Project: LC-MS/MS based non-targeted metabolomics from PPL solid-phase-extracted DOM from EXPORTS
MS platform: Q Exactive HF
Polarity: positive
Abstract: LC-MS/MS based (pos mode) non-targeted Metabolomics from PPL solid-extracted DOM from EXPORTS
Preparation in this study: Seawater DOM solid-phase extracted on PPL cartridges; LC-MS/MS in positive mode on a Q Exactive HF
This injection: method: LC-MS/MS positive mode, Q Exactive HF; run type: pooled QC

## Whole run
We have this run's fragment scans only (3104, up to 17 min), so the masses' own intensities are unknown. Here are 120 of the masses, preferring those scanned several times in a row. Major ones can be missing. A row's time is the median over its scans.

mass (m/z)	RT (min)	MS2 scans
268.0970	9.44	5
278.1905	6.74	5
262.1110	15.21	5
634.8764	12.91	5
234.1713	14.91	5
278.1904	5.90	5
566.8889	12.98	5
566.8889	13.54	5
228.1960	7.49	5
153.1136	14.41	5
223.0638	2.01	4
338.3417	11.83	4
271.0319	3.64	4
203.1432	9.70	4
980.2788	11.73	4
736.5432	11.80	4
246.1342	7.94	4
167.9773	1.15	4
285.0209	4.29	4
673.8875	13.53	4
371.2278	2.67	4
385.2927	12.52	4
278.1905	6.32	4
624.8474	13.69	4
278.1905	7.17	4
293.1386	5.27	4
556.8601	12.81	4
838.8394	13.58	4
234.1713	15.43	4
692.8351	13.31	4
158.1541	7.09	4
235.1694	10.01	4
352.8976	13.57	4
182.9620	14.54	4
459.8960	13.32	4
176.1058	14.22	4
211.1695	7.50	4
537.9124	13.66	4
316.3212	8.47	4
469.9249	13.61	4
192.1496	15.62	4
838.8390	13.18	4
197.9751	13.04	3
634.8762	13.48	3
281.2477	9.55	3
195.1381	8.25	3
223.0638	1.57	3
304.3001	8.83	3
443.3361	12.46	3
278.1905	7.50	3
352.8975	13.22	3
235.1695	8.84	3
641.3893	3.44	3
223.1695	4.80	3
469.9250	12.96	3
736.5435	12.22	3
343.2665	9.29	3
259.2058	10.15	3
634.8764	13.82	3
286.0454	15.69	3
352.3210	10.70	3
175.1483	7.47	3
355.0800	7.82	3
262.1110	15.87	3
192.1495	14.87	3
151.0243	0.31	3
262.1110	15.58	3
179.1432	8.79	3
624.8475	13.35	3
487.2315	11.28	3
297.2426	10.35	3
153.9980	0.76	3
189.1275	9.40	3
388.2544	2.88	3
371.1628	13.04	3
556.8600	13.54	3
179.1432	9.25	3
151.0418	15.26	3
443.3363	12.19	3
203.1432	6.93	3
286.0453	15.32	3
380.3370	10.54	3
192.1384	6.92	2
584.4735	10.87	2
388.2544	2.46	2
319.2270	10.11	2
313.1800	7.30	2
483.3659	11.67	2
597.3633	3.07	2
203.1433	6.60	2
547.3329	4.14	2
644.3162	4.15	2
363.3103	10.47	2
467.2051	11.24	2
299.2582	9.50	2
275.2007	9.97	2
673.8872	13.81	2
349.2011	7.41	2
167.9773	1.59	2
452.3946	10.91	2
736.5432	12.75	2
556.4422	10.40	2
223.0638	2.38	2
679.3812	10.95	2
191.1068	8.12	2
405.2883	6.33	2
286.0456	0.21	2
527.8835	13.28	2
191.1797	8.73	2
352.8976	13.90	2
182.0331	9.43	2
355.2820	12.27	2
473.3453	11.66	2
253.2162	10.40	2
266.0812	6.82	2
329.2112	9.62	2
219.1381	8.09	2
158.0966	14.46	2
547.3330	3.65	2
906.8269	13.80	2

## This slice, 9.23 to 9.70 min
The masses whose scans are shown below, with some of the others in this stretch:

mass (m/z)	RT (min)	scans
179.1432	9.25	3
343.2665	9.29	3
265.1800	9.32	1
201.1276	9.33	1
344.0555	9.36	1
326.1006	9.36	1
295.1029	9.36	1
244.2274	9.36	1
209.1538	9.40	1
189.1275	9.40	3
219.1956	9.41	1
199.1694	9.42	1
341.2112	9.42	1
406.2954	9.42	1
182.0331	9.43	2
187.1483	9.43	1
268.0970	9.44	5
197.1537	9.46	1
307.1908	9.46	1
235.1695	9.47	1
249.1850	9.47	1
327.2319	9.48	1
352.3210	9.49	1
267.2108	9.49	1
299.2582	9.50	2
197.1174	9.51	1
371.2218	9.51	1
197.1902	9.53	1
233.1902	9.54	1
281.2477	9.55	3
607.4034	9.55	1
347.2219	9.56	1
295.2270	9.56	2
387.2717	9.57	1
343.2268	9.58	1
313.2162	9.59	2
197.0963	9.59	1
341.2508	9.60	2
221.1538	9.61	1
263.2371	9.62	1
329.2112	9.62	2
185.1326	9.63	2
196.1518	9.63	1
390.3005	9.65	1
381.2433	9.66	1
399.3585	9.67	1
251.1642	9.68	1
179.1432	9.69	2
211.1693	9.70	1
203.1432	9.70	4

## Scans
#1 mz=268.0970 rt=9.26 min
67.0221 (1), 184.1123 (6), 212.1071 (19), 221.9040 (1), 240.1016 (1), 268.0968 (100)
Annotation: Ion formula C16H14NO3+; adduct and structure open. Confidence 1.00.
Peaks: 184.1123 C13H14N+ (loss of C3O3); 212.1071 C14H14NO+ (loss of C2O2); 268.0968 precursor

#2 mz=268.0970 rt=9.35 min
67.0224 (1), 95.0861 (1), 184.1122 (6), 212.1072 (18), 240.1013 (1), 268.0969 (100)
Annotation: Ion formula C16H14NO3+; adduct and structure open. Confidence 1.00. Class: Coumarins and derivatives.
Peaks: 184.1122 C13H14N+ (loss of C3O3); 212.1072 C14H14NO+ (loss of C2O2); 268.0969 precursor

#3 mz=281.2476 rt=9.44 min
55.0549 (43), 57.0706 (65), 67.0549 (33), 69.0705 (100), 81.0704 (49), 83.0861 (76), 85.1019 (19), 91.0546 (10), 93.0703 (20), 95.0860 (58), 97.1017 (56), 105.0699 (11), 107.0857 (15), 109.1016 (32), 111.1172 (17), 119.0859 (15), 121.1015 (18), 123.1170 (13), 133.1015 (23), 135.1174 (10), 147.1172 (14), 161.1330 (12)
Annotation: Ion formula C18H33O2+; adduct and structure open. Confidence 1.00.
Peaks: 55.0549 C4H7+; 57.0706 C4H9+; 67.0549 C5H7+; 69.0705 C5H9+; 81.0704 C6H9+; 83.0861 C6H11+ (loss of C12H22O2); 85.1019 C6H13+ (loss of C12H20O2); 91.0546 C7H7+; 93.0703 C7H9+ (loss of C11H24O2); 95.0860 C7H11+ (loss of C11H22O2); 97.1017 C7H13+ (loss of C11H20O2); 105.0699 C8H9+; 107.0857 C8H11+ (loss of C10H22O2); 109.1016 C8H13+ (loss of C10H20O2); 111.1172 C8H15+ (loss of C10H18O2); 119.0859 C9H11+; 121.1015 C9H13+ (loss of C9H20O2); 123.1170 C9H15+ (loss of C9H18O2); 133.1015 C10H13+; 135.1174 C10H15+ (loss of C8H18O2); 147.1172 C11H15+

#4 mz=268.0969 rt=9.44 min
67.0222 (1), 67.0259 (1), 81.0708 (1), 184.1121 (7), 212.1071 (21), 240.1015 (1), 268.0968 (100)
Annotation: Ion formula C16H14NO3+; adduct and structure open. Confidence 0.99.
Peaks: 184.1121 C13H14N+ (loss of C3O3); 212.1071 C14H14NO+ (loss of C2O2); 268.0968 precursor

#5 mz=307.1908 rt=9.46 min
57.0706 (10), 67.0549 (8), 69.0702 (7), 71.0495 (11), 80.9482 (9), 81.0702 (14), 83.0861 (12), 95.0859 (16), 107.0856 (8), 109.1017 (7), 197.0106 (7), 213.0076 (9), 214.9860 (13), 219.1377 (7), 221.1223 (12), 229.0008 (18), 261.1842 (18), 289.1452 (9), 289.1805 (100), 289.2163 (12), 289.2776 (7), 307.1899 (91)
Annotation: Ion formula C18H27O4+; adduct and structure open. Confidence 0.99.
Peaks: 57.0706 C4H9+; 67.0549 C5H7+; 69.0702 C5H9+; 71.0495 C4H7O+; 81.0702 C6H9+; 83.0861 C6H11+; 95.0859 C7H11+; 107.0856 C8H11+; 109.1017 C8H13+ (loss of C10H14O4); 219.1377 C14H19O2+ (loss of C4H8O2); 289.1805 C18H25O3+ (loss of H2O); 307.1899 precursor

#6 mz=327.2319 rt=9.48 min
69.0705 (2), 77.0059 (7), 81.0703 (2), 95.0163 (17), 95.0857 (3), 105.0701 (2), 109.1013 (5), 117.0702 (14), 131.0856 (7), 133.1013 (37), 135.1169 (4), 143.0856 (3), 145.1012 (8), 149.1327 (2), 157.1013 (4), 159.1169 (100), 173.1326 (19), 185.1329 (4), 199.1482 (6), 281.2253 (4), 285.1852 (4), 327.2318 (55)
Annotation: C22H31O2+; most likely C22H30O2 as [M+H]+. No structure assigned. Confidence 0.74. Class: Prenol lipids.
Structure candidates for C22H30O2 [M+H]+, most likely first: CC(C)c1ccc2c(c1)CCC1C(C)(C=CC(=O)O)CCCC21C, p=32%; C=Cc1cc2c(cc1C(C)C)CCC1C(C)(C(=O)O)CCCC21C, p=17%; something else, p=51%
Peaks: 109.1013 C8H13+; 117.0702 C9H9+; 131.0856 C10H11+ (loss of C12H20O2); 133.1013 C10H13+ (loss of C12H18O2); 145.1012 C11H13+ (loss of C11H18O2); 157.1013 C12H13+ (loss of C10H18O2); 159.1169 C12H15+ (loss of C10H16O2); 173.1326 C13H17+ (loss of C9H14O2); 199.1482 C15H19+ (loss of C7H12O2); 327.2318 precursor

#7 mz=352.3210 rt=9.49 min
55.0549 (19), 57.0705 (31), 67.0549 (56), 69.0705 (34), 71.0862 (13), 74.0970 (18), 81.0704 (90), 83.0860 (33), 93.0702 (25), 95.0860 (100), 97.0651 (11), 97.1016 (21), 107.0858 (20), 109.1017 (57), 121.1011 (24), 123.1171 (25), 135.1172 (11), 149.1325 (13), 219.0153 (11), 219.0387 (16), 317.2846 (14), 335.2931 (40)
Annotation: C22H42NO2+; most likely C22H38O2 as [M+NH4]+. No structure assigned. Confidence 0.89. Class: Fatty Acyls.
Peaks: 55.0549 C4H7+; 57.0705 C4H9+; 67.0549 C5H7+; 69.0705 C5H9+; 71.0862 C5H11+; 81.0704 C6H9+; 83.0860 C6H11+; 93.0702 C7H9+; 95.0860 C7H11+; 97.0651 C6H9O+; 97.1016 C7H13+; 107.0858 C8H11+; 109.1017 C8H13+; 121.1011 C9H13+; 123.1171 C9H15+; 135.1172 C10H15+; 149.1325 C11H17+; 317.2846 C22H37O+ (loss of H2O + NH3)

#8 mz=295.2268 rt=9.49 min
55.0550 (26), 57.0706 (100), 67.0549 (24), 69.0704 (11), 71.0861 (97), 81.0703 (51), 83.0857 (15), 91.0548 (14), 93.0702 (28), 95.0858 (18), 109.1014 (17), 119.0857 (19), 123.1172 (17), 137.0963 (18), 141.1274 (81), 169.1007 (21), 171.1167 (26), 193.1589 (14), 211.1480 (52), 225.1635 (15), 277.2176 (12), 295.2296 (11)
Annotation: Ion formula C18H31O3+; adduct and structure open. Confidence 1.00.
Peaks: 55.0550 C4H7+; 57.0706 C4H9+; 67.0549 C5H7+; 69.0704 C5H9+; 71.0861 C5H11+; 81.0703 C6H9+; 83.0857 C6H11+; 91.0548 C7H7+; 93.0702 C7H9+; 95.0858 C7H11+; 109.1014 C8H13+ (loss of C10H18O3); 119.0857 C9H11+ (loss of C9H20O3); 123.1172 C9H15+ (loss of C9H16O3); 137.0963 C9H13O+ (loss of C9H18O2); 141.1274 C9H17O+ (loss of C9H14O2); 193.1589 C13H21O+ (loss of C5H10O2); 211.1480 C16H19+; 225.1635 C17H21+; 277.2176 C18H29O2+ (loss of H2O); 295.2296 precursor

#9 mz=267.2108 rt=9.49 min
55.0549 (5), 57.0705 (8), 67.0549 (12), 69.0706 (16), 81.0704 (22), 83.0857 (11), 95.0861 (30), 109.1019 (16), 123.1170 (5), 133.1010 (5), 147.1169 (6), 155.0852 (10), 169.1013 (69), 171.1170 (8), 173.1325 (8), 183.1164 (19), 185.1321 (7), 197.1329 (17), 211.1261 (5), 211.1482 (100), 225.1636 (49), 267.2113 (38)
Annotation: Ion formula C20H27+; adduct and structure open. Confidence 1.00.
Peaks: 55.0549 C4H7+; 57.0705 C4H9+; 67.0549 C5H7+; 69.0706 C5H9+ (loss of C15H18); 81.0704 C6H9+ (loss of C14H18); 83.0857 C6H11+ (loss of C14H16); 95.0861 C7H11+ (loss of C13H16); 109.1019 C8H13+ (loss of C12H14); 123.1170 C9H15+ (loss of C11H12); 133.1010 C10H13+ (loss of C10H14); 147.1169 C11H15+ (loss of C9H12); 155.0852 C12H11+ (loss of C8H16); 169.1013 C13H13+ (loss of C7H14); 171.1170 C13H15+ (loss of C7H12); 173.1325 C13H17+ (loss of C7H10); 183.1164 C14H15+ (loss of C6H12); 185.1321 C14H17+ (loss of C6H10); 197.1329 C15H17+ (loss of C5H10); 211.1482 C16H19+ (loss of C4H8); 225.1636 C17H21+ (loss of C3H6); 267.2113 precursor

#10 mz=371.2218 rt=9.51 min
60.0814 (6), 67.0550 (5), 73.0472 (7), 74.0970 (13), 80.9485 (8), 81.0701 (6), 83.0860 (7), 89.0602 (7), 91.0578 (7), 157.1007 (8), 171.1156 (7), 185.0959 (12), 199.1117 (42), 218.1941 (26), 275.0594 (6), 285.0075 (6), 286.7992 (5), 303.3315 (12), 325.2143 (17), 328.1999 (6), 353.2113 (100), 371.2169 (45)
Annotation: Mass differences fit H2O to 353.2113. Small ions: 89.0602 C4H9O2+, 83.0860 C6H11+, 81.0701 C6H9+, 74.0970 C4H12N+, 60.0814 C3H10N+.

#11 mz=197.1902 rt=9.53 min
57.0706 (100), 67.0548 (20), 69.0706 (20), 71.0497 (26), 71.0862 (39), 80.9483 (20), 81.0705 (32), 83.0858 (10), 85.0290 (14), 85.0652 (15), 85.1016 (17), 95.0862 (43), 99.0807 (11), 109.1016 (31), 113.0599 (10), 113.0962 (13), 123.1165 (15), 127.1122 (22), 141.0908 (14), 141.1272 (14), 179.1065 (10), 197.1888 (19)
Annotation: Ion formula C13H25O+; adduct and structure open. Confidence 0.99.
Peaks: 57.0706 C4H9+ (loss of C9H16O); 67.0548 C5H7+ (loss of C8H18O); 69.0706 C5H9+ (loss of C8H16O); 71.0497 C4H7O+ (loss of C9H18); 71.0862 C5H11+ (loss of C8H14O); 81.0705 C6H9+ (loss of C7H16O); 83.0858 C6H11+ (loss of C7H14O); 85.0652 C5H9O+ (loss of C8H16); 85.1016 C6H13+ (loss of C7H12O); 95.0862 C7H11+ (loss of C6H14O); 99.0807 C6H11O+ (loss of C7H14); 109.1016 C8H13+ (loss of C5H12O); 113.0962 C7H13O+ (loss of C6H12); 123.1165 C9H15+ (loss of C4H10O); 127.1122 C8H15O+ (loss of C5H10); 141.1272 C9H17O+ (loss of C4H8); 197.1888 precursor

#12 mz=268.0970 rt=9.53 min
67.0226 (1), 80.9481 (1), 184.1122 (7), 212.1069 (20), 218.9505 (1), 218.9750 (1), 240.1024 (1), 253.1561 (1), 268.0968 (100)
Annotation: Ion formula C16H14NO3+; adduct and structure open. Confidence 1.00.
Peaks: 184.1122 C13H14N+ (loss of C3O3); 212.1069 C14H14NO+ (loss of C2O2); 240.1024 C15H14NO2+ (loss of CO); 268.0968 precursor

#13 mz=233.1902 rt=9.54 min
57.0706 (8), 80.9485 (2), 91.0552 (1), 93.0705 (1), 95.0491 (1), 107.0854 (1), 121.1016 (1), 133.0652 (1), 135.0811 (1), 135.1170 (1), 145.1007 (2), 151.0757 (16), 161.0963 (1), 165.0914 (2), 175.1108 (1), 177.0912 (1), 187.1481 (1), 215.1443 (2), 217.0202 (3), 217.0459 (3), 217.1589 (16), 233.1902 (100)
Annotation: Ion formula C16H25O+; adduct and structure open.

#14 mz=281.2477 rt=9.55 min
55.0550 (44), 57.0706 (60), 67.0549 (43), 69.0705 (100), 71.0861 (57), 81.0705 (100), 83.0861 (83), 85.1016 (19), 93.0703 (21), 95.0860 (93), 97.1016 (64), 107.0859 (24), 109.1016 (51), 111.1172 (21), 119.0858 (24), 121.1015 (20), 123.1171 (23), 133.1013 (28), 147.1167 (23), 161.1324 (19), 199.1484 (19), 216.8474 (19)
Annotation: Ion formula C18H33O2+; adduct and structure open. Confidence 1.00.
Peaks: 55.0550 C4H7+; 57.0706 C4H9+; 67.0549 C5H7+; 69.0705 C5H9+; 71.0861 C5H11+; 81.0705 C6H9+; 83.0861 C6H11+ (loss of C12H22O2); 85.1016 C6H13+ (loss of C12H20O2); 93.0703 C7H9+ (loss of C11H24O2); 95.0860 C7H11+ (loss of C11H22O2); 97.1016 C7H13+ (loss of C11H20O2); 107.0859 C8H11+ (loss of C10H22O2); 109.1016 C8H13+ (loss of C10H20O2); 111.1172 C8H15+ (loss of C10H18O2); 119.0858 C9H11+; 121.1015 C9H13+ (loss of C9H20O2); 123.1171 C9H15+ (loss of C9H18O2); 133.1013 C10H13+; 147.1167 C11H15+

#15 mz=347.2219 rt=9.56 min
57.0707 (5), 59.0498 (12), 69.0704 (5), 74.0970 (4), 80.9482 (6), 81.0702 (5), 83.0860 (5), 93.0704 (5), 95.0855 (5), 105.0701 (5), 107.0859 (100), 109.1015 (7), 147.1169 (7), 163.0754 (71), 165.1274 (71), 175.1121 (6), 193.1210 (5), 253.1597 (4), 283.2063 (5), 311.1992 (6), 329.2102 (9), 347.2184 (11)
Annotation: C21H31O4+; most likely C21H30O4 as [M+H]+. No structure assigned. Confidence 0.79.
Peaks: 57.0707 C4H9+; 59.0498 C3H7O+; 69.0704 C5H9+; 81.0702 C6H9+; 83.0860 C6H11+; 93.0704 C7H9+; 95.0855 C7H11+; 105.0701 C8H9+; 107.0859 C8H11+; 109.1015 C8H13+; 147.1169 C11H15+; 163.0754 C10H11O2+ (loss of C11H20O2); 165.1274 C11H17O+ (loss of C10H14O3); 175.1121 C12H15O+ (loss of C9H16O3); 253.1597 C18H21O+; 283.2063 C20H27O+ (loss of CH2O2 + H2O)

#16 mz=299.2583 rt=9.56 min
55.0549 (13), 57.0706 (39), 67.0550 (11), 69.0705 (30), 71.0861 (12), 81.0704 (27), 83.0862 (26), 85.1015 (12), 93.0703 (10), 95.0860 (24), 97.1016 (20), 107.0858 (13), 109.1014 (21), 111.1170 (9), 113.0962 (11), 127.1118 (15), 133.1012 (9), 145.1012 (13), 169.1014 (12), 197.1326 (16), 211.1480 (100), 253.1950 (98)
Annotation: Ion formula C18H35O3+; adduct and structure open. Confidence 1.00.
Structure candidates for C18H34O3 [M+H]+, most likely first: FA 18:1+1O, CCCCCCCCC1OC1CCCCCCCC(=O)O, p=11%; something else, p=89%
Peaks: 55.0549 C4H7+; 57.0706 C4H9+; 67.0550 C5H7+; 69.0705 C5H9+; 71.0861 C5H11+; 81.0704 C6H9+; 83.0862 C6H11+; 85.1015 C6H13+; 93.0703 C7H9+; 95.0860 C7H11+; 97.1016 C7H13+; 107.0858 C8H11+; 109.1014 C8H13+ (loss of C10H22O3); 111.1170 C8H15+ (loss of C10H20O3); 113.0962 C7H13O+ (loss of C11H22O2); 127.1118 C8H15O+ (loss of C10H20O2); 133.1012 C10H13+; 145.1012 C11H13+

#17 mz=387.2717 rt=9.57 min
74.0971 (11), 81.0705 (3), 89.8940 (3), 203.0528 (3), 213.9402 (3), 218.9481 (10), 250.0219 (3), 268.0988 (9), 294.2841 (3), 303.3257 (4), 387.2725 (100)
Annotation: Small ions: 81.0705 C6H9+, 74.0971 C4H12N+.

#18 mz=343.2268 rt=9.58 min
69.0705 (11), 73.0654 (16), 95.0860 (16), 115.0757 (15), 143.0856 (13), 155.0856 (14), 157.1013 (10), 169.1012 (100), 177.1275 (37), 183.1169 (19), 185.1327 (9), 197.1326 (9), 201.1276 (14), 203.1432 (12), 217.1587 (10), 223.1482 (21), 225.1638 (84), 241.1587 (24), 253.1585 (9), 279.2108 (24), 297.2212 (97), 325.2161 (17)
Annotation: Ion formula C22H31O3+; adduct and structure open. Confidence 1.00.
Peaks: 69.0705 C5H9+; 73.0654 C4H9O+; 95.0860 C7H11+; 115.0757 C6H11O2+; 143.0856 C11H11+; 155.0856 C12H11+ (loss of C10H20O3); 157.1013 C12H13+ (loss of C10H18O3); 169.1012 C13H13+ (loss of C9H18O3); 177.1275 C12H17O+ (loss of C10H14O2); 183.1169 C14H15+ (loss of C8H16O3); 185.1327 C14H17+ (loss of C8H14O3); 197.1326 C15H17+ (loss of C7H14O3); 201.1276 C14H17O+ (loss of C8H14O2); 203.1432 C14H19O+ (loss of C8H12O2); 217.1587 C15H21O+ (loss of C7H10O2); 223.1482 C17H19+ (loss of C5H12O3); 225.1638 C17H21+ (loss of C5H10O3); 241.1587 C17H21O+ (loss of C5H10O2); 253.1585 C18H21O+ (loss of C4H10O2); 279.2108 C21H27+ (loss of CH2O2 + H2O)

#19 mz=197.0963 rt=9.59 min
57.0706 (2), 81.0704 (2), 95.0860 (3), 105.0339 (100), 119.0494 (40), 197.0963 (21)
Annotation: Ion formula C14H13O+; adduct and structure open. Confidence 1.00.
Peaks: 105.0339 C7H5O+ (loss of C7H8); 119.0494 C8H7O+ (loss of C6H6); 197.0963 precursor

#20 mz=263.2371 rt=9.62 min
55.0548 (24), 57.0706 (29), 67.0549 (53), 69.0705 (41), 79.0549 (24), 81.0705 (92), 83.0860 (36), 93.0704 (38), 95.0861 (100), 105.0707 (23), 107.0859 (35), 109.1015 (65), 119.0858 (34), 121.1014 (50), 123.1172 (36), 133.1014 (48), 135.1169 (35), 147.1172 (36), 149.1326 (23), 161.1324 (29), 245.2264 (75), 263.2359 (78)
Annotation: C18H32O2, seen as [M+H-H2O]+: FA 18:2. Double-bond position and branching are not determined.
Peaks: 55.0548 C4H7+; 57.0706 C4H9+; 67.0549 C5H7+ (loss of C13H24O); 69.0705 C5H9+ (loss of C13H22O); 79.0549 C6H7+ (loss of C12H24O); 81.0705 C6H9+ (loss of C12H22O); 83.0860 C6H11+ (loss of C12H20O); 93.0704 C7H9+ (loss of C11H22O); 95.0861 C7H11+ (loss of C11H20O); 105.0707 C8H9+ (loss of C10H22O); 107.0859 C8H11+ (loss of C10H20O); 109.1015 C8H13+ (loss of C10H18O); 119.0858 C9H11+ (loss of C9H20O); 121.1014 C9H13+ (loss of C9H18O); 123.1172 C9H15+ (loss of C9H16O); 133.1014 C10H13+ (loss of C8H18O); 135.1169 C10H15+ (loss of C8H16O); 147.1172 C11H15+ (loss of C7H16O); 149.1326 C11H17+ (loss of C7H14O); 161.1324 C12H17+ (loss of C6H14O); 263.2359 precursor

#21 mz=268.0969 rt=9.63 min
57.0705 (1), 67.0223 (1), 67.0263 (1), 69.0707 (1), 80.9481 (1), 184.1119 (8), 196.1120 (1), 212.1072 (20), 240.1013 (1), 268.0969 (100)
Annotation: Ion formula C16H14NO3+; adduct and structure open. Confidence 0.99. Class: Coumarins and derivatives.
Peaks: 184.1119 C13H14N+ (loss of C3O3); 212.1072 C14H14NO+ (loss of C2O2); 268.0969 precursor

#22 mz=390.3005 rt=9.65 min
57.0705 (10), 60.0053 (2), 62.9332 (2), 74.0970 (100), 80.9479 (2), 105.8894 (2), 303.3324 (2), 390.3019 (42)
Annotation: Ion formula C24H40NO3+; adduct and structure open. Confidence 0.99.
Peaks: 57.0705 C4H9+; 74.0970 C4H12N+; 390.3019 precursor

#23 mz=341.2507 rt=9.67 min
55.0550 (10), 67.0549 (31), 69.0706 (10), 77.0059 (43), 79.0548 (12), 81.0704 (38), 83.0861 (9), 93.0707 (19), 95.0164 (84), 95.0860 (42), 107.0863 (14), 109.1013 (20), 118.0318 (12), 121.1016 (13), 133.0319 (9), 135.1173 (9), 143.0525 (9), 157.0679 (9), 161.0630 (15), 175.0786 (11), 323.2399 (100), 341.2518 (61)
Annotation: Mass differences fit H2O to 323.2399. Small ions: 135.1173 C10H15+, 121.1016 C9H13+, 109.1013 C8H13+, 107.0863 C8H11+, 95.0860 C7H11+, 93.0707 C7H9+, 83.0861 C6H11+, 81.0704 C6H9+, 79.0548 C6H7+, 67.0549 C5H7+.

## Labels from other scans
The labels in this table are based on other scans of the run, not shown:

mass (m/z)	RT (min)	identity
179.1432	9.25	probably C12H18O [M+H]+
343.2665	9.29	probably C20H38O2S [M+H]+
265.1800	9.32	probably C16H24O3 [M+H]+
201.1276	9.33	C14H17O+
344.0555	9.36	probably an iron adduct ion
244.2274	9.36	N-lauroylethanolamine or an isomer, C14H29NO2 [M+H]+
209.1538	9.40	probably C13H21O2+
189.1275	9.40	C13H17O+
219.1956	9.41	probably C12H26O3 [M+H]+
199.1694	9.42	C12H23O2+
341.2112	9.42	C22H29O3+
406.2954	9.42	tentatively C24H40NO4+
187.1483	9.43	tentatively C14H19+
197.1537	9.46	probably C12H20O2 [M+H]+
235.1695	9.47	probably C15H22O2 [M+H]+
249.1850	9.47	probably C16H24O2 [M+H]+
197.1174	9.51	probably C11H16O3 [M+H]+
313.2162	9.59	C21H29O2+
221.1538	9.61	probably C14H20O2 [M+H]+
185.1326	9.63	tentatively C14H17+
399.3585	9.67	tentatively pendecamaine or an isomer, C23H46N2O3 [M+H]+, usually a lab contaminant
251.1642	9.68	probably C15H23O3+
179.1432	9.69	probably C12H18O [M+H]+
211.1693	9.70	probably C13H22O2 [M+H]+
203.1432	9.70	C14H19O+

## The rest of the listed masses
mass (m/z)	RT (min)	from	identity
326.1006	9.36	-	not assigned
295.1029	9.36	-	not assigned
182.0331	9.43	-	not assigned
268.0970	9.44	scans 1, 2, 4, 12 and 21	C16H14NO3+
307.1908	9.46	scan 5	C18H27O4+
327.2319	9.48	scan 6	probably C22H30O2 [M+H]+
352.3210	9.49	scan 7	probably C22H38O2 [M+NH4]+
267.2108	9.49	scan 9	C20H27+
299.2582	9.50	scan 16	C18H35O3+
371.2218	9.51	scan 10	not assigned
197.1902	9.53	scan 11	C13H25O+
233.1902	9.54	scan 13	probably C16H25O+
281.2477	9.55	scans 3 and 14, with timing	probably [M+H]+ of the molecule that gives 263.2371 (putatively FA 18:2)
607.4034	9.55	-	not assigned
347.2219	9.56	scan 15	probably C21H30O4 [M+H]+
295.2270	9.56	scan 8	C18H31O3+
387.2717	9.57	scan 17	not assigned
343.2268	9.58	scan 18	C22H31O3+
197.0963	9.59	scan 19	C14H13O+
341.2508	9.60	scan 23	not assigned
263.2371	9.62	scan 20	putatively FA 18:2, C18H32O2 [M+H-H2O]+
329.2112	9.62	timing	probably [M+H-H2O]+ of the molecule that gives 347.2219 (C21H30O4)
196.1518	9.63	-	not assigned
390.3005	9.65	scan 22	C24H40NO3+
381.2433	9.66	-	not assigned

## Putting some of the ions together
- At 9.56 min, 2 masses probably come from one molecule, C21H30O4: 347.2219 [M+H]+ and 329.2112 [M+H-H2O]+.
- At 9.62 min, 2 masses probably come from one molecule, putatively FA 18:2 (C18H32O2): 263.2371 [M+H-H2O]+ and 281.2477 [M+H]+.